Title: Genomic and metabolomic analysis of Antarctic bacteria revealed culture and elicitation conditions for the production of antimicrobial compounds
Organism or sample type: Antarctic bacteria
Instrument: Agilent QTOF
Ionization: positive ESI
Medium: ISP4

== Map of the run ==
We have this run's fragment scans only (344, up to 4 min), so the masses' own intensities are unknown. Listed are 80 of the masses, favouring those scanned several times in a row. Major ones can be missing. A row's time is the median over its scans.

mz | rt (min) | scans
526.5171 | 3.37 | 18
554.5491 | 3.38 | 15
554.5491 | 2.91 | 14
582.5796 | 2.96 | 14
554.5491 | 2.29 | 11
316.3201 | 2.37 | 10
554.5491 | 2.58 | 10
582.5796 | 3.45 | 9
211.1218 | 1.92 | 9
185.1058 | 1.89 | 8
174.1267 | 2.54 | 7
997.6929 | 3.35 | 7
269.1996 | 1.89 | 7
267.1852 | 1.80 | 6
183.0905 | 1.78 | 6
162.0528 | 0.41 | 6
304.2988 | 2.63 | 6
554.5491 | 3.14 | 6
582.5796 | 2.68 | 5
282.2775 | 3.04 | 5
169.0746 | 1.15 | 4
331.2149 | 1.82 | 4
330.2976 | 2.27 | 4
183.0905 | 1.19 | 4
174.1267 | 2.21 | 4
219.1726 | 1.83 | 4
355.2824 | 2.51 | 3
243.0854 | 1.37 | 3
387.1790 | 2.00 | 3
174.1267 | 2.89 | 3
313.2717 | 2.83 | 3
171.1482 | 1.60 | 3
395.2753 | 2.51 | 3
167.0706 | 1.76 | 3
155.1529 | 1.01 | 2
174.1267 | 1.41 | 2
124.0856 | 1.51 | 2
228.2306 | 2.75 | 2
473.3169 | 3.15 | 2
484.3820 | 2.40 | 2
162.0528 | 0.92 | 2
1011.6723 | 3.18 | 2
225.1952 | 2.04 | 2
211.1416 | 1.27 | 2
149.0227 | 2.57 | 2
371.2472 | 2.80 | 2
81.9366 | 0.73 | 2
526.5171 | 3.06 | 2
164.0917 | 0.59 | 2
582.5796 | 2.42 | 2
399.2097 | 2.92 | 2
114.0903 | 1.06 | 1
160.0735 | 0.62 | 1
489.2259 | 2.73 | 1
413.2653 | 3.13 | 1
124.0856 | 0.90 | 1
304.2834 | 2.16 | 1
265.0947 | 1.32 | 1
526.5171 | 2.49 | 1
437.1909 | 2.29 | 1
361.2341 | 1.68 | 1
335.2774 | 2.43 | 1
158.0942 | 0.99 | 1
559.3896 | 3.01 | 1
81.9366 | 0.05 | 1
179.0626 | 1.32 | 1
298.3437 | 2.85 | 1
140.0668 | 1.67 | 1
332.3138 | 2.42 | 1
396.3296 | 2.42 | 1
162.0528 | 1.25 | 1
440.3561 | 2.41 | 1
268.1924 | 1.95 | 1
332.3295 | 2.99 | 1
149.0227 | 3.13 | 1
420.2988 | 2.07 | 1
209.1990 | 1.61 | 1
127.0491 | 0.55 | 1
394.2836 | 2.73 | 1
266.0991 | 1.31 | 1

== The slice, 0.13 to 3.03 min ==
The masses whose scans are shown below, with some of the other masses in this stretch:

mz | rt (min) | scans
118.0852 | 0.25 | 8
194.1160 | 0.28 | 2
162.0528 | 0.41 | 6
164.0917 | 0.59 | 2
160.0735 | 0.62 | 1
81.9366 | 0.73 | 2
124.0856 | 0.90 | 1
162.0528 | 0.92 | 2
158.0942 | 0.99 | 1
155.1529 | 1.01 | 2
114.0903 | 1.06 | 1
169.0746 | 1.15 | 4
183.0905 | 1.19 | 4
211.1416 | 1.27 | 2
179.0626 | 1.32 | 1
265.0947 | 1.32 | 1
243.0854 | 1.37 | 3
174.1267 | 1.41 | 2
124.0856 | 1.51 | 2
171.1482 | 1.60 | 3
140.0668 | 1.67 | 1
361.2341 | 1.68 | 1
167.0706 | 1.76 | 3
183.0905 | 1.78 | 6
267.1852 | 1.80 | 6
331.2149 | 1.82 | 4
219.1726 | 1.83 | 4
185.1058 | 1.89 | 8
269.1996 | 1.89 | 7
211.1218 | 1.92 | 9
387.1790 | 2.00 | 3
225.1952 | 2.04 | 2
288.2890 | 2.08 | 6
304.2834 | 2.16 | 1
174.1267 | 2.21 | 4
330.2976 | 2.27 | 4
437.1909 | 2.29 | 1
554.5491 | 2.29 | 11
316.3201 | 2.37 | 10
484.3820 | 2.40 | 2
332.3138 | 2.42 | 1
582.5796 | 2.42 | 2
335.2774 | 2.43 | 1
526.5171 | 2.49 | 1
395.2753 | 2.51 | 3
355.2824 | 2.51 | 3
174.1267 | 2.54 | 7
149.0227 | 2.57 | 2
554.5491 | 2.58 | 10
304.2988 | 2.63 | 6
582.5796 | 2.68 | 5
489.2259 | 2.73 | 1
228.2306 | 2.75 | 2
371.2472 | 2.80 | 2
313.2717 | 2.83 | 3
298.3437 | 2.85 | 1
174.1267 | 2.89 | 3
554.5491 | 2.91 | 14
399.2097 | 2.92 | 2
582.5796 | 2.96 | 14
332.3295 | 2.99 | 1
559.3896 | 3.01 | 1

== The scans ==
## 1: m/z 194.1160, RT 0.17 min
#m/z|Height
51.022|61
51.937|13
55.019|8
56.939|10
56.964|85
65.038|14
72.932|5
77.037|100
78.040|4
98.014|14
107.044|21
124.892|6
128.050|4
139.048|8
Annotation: Composition C11H16NO2+; not identified further.
Assigned peaks:
  51.022 = C4H3+
  55.019 = C3H3O+
  65.038 = C5H5+
  77.037 = C6H5+

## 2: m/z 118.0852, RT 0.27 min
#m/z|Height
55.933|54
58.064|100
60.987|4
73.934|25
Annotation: Composition C5H12NO2+; not identified further.
Assigned peaks:
  58.064 = C3H8N+

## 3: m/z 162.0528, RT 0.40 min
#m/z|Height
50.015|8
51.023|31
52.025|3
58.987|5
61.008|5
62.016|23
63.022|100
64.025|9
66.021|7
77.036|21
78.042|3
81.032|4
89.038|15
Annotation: Composition C9H8NO2+; not identified further.
Assigned peaks:
  51.023 = C4H3+
  63.022 = C5H3+
  89.038 = C7H5+

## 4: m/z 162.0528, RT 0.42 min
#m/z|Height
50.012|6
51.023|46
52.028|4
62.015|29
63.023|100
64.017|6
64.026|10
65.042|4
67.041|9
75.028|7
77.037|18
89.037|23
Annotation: Composition C9H8NO2+; not identified further.
Assigned peaks:
  51.023 = C4H3+
  63.023 = C5H3+
  77.037 = C6H5+
  89.037 = C7H5+

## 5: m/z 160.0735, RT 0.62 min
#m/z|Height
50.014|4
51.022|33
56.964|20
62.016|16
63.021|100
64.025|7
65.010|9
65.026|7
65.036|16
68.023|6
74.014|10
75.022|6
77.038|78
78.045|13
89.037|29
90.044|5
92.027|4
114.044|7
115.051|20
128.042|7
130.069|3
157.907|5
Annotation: Composition C10H10NO+; not identified further.
Assigned peaks:
  51.022 = C4H3+
  63.021 = C5H3+
  77.038 = C6H5+
  89.037 = C7H5+

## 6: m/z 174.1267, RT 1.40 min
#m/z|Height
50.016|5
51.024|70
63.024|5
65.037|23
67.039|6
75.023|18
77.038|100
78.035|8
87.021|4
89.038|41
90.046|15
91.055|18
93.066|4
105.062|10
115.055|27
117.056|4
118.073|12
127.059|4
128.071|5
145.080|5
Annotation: Composition C12H16N+; not identified further.
Assigned peaks:
  51.024 = C4H3+
  77.038 = C6H5+
  78.035 = C5H4N+
  89.038 = C7H5+
  91.055 = C7H7+
  115.055 = C9H7+

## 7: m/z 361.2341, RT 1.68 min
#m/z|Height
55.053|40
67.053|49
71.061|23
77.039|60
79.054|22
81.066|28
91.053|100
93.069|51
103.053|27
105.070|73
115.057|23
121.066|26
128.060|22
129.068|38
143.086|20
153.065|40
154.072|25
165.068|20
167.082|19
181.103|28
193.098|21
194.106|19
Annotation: Best ion formula, uncertain: C22H33O4+.
Assigned peaks:
  55.053 = C4H7+
  67.053 = C5H7+
  77.039 = C6H5+
  79.054 = C6H7+
  91.053 = C7H7+
  93.069 = C7H9+
  103.053 = C8H7+
  105.070 = C8H9+
  121.066 = C8H9O+
  129.068 = C10H9+
  143.086 = C11H11+
  165.068 = C13H9+

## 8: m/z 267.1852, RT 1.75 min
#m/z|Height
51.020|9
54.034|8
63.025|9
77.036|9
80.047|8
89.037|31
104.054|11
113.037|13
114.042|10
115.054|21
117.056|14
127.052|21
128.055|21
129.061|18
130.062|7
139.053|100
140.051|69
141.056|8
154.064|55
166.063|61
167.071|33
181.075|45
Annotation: Likely calcium adduct ion: CaC14H29NO+.

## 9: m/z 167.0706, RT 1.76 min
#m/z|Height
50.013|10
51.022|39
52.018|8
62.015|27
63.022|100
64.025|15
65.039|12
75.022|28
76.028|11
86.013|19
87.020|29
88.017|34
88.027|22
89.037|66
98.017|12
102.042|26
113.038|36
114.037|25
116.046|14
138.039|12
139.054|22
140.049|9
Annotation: Ranked ion formulas (unconfirmed): C9H11O3+, score 0.71. Top candidate: [M+H]+ of C9H10O3. If C9H11O3+: peaks explained: 113.038 C9H5+, 89.037 C7H5+, 65.039 C5H5+, 63.022 C5H3+, 51.022 C4H3+. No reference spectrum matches.

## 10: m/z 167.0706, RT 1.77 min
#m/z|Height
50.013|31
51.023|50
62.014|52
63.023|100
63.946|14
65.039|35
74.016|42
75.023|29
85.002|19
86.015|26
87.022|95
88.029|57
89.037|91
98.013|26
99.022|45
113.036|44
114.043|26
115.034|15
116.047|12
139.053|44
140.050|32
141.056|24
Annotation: Ranked ion formulas (unconfirmed): C9H11O3+, score 0.73. If C9H11O3+: fragments: 141.056 C7H9O3+, 89.037 C7H5+, 65.039 C5H5+, 63.023 C5H3+, 51.023 C4H3+. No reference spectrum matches.

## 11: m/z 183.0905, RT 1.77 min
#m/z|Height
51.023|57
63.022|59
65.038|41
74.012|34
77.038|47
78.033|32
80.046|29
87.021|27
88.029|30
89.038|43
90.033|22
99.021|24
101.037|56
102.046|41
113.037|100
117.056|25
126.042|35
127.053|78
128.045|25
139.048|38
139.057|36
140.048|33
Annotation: C12H11N2+; most likely C12H10N2 as [M+H]+. No structure assigned.
Assigned peaks:
  51.023 = C4H3+
  63.022 = C5H3+
  65.038 = C5H5+
  77.038 = C6H5+
  78.033 = C5H4N+
  89.038 = C7H5+
  90.033 = C6H4N+
  101.037 = C8H5+
  113.037 = C9H5+
  127.053 = C10H7+
  140.048 = C10H6N+

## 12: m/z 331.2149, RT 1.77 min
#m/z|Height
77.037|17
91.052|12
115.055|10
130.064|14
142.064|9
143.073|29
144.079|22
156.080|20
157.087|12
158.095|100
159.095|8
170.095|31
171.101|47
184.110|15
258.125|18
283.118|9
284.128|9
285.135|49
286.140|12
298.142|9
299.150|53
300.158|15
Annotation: Tentatively CN1C(=CC2=[N+](C)c3ccccc3C2(C)C)C(C)(C)c2ccccc21 (C23H27N2, [M]+).
Assigned peaks:
  77.037 = C6H5+
  115.055 = C9H7+
  130.064 = C9H8N+
  142.064 = C10H8N+
  156.080 = C11H10N+
  158.095 = C11H12N+
  170.095 = C12H12N+
  184.110 = C13H14N+
  258.125 = C19H16N+
Candidates for C23H27N2 [M]+, with the chance of each:
  CN1C(=CC2=[N+](C)c3ccccc3C2(C)C)C(C)(C)c2ccccc21 (0.59)
  other (0.41)

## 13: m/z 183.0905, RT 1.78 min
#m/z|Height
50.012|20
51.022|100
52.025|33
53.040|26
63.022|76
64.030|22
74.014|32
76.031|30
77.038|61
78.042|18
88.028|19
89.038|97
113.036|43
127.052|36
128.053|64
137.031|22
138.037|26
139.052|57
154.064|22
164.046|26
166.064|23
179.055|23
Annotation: C12H11N2+; most likely C12H10N2 as [M+H]+. No structure assigned.
Assigned peaks:
  51.022 = C4H3+
  53.040 = C4H5+
  63.022 = C5H3+
  77.038 = C6H5+
  89.038 = C7H5+
  127.052 = C10H7+
  154.064 = C11H8N+
  166.064 = C12H8N+

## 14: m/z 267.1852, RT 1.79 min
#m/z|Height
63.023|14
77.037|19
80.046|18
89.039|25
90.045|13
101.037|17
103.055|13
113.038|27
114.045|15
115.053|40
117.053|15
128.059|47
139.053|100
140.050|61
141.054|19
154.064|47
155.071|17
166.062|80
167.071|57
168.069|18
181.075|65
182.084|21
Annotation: Likely calcium adduct ion: CaC14H29NO+.

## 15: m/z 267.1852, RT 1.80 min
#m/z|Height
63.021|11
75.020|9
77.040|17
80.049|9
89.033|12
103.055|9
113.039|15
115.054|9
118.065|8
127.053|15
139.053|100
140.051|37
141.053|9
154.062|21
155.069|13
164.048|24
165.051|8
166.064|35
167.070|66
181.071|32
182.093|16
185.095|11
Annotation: Likely calcium adduct ion: CaC14H29NO+.

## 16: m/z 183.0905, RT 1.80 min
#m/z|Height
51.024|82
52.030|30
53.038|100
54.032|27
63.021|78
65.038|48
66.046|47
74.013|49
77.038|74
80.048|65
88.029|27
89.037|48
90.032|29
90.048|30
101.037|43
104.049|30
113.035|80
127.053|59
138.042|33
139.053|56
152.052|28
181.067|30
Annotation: C12H11N2+; most likely C12H10N2 as [M+H]+. No structure assigned.
Assigned peaks:
  51.024 = C4H3+
  53.038 = C4H5+
  65.038 = C5H5+
  77.038 = C6H5+
  80.048 = C5H6N+
  89.037 = C7H5+
  90.032 = C6H4N+
  101.037 = C8H5+
  104.049 = C7H6N+
  127.053 = C10H7+
  139.053 = C11H7+
Candidates for C12H10N2 [M+H]+, with the chance of each:
  5,10-dihydrophenazine, c1ccc2c(c1)Nc1ccccc1N2 (0.25)
  4-N-phenylcyclohexa-2,5-diene-1,4-diimine, N=C1C=CC(=Nc2ccccc2)C=C1 (0.04)
  9H-carbazol-3-amine, Nc1ccc2[nH]c3ccccc3c2c1 (0.04)
  other (0.67)

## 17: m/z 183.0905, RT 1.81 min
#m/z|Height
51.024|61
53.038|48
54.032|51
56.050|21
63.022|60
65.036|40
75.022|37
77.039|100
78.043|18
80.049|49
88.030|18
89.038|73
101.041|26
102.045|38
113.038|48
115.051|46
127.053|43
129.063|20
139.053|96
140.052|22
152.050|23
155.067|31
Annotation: C12H11N2+; most likely C12H10N2 as [M+H]+. No structure assigned.
Assigned peaks:
  51.024 = C4H3+
  53.038 = C4H5+
  54.032 = C3H4N+
  56.050 = C3H6N+
  63.022 = C5H3+
  77.039 = C6H5+
  80.049 = C5H6N+
  89.038 = C7H5+
  113.038 = C9H5+
  127.053 = C10H7+
  139.053 = C11H7+
  152.050 = C11H6N+
Candidates for C12H10N2 [M+H]+, with the chance of each:
  5,10-dihydrophenazine, c1ccc2c(c1)Nc1ccccc1N2 (0.07)
  9H-carbazol-3-amine, Nc1ccc2[nH]c3ccccc3c2c1 (0.05)
  other (0.88)

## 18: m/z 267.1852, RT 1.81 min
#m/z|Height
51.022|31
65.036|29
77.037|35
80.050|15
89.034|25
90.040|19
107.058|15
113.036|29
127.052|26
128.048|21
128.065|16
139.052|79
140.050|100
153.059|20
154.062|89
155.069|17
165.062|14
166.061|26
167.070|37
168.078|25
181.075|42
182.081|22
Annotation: Best ion formula, uncertain: C18H23N2+. A better scan would help confirm this. Much of the strong signal is not assigned to this ion.

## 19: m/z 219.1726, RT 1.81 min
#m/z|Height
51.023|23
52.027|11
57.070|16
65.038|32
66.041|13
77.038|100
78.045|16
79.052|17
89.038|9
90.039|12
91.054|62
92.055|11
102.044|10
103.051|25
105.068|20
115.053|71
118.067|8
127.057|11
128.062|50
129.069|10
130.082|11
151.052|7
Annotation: Composition C15H23O+; not identified further.
Assigned peaks:
  51.023 = C4H3+
  57.070 = C4H9+
  65.038 = C5H5+
  77.038 = C6H5+
  89.038 = C7H5+
  91.054 = C7H7+
  115.053 = C9H7+

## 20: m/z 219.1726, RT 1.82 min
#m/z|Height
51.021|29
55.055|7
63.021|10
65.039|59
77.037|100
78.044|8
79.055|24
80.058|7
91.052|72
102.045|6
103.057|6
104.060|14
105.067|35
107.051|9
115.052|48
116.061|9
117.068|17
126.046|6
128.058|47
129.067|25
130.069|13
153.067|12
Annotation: Composition C15H23O+; not identified further.
Assigned peaks:
  55.055 = C4H7+
  63.021 = C5H3+
  65.039 = C5H5+
  77.037 = C6H5+
  79.055 = C6H7+
  91.052 = C7H7+
  117.068 = C9H9+

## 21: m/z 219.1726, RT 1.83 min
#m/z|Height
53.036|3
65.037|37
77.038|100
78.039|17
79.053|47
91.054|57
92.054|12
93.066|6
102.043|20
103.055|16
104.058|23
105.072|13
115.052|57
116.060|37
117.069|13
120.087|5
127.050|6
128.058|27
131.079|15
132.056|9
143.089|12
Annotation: Composition C15H23O+; not identified further.
Assigned peaks:
  65.037 = C5H5+
  77.038 = C6H5+
  79.053 = C6H7+
  91.054 = C7H7+
  103.055 = C8H7+
  117.069 = C9H9+

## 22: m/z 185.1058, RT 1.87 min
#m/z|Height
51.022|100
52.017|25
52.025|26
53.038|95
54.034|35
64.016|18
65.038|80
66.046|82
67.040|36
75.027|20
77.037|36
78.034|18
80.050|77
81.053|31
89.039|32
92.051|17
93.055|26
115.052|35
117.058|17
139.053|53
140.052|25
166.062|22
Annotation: C12H13N2+; most likely C12H12N2 as [M+H]+. No structure assigned.
Assigned peaks:
  51.022 = C4H3+
  52.017 = C3H2N+
  53.038 = C4H5+
  54.034 = C3H4N+
  65.038 = C5H5+
  77.037 = C6H5+
  78.034 = C5H4N+
  80.050 = C5H6N+
  89.039 = C7H5+
  92.051 = C6H6N+
  115.052 = C9H7+
  139.053 = C11H7+

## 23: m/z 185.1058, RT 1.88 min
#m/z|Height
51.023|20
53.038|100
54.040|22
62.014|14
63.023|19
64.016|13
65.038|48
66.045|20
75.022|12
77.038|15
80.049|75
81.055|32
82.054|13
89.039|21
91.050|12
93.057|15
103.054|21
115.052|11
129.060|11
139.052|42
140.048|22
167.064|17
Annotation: C12H13N2+; most likely C12H12N2 as [M+H]+. No structure assigned.
Assigned peaks:
  51.023 = C4H3+
  53.038 = C4H5+
  63.023 = C5H3+
  65.038 = C5H5+
  77.038 = C6H5+
  80.049 = C5H6N+
  89.039 = C7H5+
  103.054 = C8H7+
  140.048 = C10H6N+

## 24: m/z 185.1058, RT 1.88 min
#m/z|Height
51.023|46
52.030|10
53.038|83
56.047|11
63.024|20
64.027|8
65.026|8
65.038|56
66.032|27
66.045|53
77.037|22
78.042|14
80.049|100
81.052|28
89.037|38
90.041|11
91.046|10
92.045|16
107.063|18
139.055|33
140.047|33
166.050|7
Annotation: C12H13N2+; most likely C12H12N2 as [M+H]+. No structure assigned.
Assigned peaks:
  51.023 = C4H3+
  53.038 = C4H5+
  63.024 = C5H3+
  65.038 = C5H5+
  66.032 = C4H4N+
  77.037 = C6H5+
  80.049 = C5H6N+
  89.037 = C7H5+
  139.055 = C11H7+

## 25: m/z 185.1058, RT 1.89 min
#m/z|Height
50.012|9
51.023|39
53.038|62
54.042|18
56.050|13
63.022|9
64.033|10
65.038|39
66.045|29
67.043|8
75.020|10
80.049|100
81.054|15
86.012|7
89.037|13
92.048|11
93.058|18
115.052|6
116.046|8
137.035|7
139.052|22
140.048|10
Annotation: C12H13N2+; most likely C12H12N2 as [M+H]+. No structure assigned.
Assigned peaks:
  51.023 = C4H3+
  53.038 = C4H5+
  56.050 = C3H6N+
  63.022 = C5H3+
  65.038 = C5H5+
  80.049 = C5H6N+
  89.037 = C7H5+
  92.048 = C6H6N+
  139.052 = C11H7+
  140.048 = C10H6N+

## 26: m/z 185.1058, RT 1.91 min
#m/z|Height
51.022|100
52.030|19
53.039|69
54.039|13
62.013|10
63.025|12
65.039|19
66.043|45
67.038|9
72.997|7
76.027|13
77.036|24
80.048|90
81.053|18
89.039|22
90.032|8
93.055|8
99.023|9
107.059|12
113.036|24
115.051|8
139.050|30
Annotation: C12H13N2+; most likely C12H12N2 as [M+H]+. No structure assigned.
Assigned peaks:
  51.022 = C4H3+
  53.039 = C4H5+
  65.039 = C5H5+
  80.048 = C5H6N+
  89.039 = C7H5+
  107.059 = C6H7N2+

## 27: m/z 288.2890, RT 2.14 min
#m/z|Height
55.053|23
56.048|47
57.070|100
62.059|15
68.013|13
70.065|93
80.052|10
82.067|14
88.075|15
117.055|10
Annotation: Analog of Lauryldiethanolamine (CCCCCCCCCCCCN(CCO)CCO); mass difference +14.0157, +CH2. (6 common, 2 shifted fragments) Formula C17H37NO2, [M+H]+. The link is tentative.
Assigned peaks:
  55.053 = C4H7+
  56.048 = C3H6N+
  57.070 = C4H9+
  62.059 = C2H8NO+
  70.065 = C4H8N+
  82.067 = C5H8N+
  88.075 = C4H10NO+

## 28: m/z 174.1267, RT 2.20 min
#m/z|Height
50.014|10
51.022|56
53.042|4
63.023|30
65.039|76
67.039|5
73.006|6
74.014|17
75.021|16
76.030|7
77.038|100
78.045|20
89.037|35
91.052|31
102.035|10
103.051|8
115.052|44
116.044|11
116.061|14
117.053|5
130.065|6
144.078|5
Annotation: Composition C12H16N+; not identified further.
Assigned peaks:
  51.022 = C4H3+
  63.023 = C5H3+
  65.039 = C5H5+
  77.038 = C6H5+
  89.037 = C7H5+
  91.052 = C7H7+
  130.065 = C9H8N+

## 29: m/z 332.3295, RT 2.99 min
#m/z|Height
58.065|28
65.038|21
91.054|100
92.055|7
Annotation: Benzyl-dimethyl-tetradecylammonium, CCCCCCCCCCCCCC[N+](C)(C)Cc1ccccc1 or a close isomer (C23H42N, [M]+). Likely class: Benzene and substituted derivatives.
Assigned peaks:
  58.065 = C3H8N+
  65.038 = C5H5+
  91.054 = C7H7+

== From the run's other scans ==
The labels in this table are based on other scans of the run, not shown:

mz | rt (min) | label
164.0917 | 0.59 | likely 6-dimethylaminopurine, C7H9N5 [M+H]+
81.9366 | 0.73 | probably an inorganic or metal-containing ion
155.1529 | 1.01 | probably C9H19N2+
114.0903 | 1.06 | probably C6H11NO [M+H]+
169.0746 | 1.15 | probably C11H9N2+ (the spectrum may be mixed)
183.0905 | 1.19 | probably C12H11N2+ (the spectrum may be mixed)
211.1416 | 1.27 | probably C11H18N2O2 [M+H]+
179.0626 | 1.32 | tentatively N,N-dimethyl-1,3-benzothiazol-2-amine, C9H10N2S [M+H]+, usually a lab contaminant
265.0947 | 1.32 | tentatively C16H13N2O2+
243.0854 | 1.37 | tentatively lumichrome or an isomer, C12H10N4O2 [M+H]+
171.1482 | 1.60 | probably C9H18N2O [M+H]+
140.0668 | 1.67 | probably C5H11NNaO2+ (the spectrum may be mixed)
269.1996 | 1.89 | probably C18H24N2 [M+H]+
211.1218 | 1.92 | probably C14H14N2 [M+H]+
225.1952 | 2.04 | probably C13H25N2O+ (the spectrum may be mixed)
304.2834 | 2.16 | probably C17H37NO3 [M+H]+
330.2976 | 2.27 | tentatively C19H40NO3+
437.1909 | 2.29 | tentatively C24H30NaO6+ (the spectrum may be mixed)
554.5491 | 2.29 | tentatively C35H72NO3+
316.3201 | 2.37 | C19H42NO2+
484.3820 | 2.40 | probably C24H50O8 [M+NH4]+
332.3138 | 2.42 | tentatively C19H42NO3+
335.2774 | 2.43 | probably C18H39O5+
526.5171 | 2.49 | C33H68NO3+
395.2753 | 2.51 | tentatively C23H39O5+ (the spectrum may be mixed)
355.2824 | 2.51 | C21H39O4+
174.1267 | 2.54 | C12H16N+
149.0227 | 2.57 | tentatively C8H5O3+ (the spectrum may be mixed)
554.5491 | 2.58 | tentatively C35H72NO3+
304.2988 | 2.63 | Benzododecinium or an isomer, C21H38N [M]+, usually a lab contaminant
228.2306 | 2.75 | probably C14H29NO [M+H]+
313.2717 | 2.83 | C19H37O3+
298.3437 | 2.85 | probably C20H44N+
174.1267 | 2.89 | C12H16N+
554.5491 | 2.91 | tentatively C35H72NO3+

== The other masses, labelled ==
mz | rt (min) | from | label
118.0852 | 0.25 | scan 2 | C5H12NO2+
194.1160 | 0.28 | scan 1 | C11H16NO2+
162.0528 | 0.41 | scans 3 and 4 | C9H8NO2+
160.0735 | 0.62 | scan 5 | C10H10NO+
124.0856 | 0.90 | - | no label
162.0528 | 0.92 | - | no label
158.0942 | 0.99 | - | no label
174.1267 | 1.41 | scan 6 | C12H16N+
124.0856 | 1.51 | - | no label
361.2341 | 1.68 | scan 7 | tentatively C22H33O4+
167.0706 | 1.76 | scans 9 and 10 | no label
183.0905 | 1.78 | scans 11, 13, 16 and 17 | probably C12H10N2 [M+H]+
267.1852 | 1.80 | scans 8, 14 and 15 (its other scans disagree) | probably a calcium adduct ion
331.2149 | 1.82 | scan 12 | tentatively CN1C(=CC2=[N+](C)c3ccccc3C2(C)C)C(C)(C)c2ccccc21, C23H27N2 [M]+, usually a lab contaminant
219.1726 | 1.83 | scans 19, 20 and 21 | C15H23O+
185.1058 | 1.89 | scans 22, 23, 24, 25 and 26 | probably C12H12N2 [M+H]+
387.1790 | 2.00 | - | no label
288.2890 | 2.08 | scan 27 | probably C17H37NO2 [M+H]+
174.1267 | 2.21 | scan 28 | C12H16N+
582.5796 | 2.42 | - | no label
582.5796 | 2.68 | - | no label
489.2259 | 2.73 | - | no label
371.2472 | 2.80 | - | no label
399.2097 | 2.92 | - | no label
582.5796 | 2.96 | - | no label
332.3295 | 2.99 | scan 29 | Benzyl-dimethyl-tetradecylammonium or an isomer, C23H42N [M]+, usually a lab contaminant
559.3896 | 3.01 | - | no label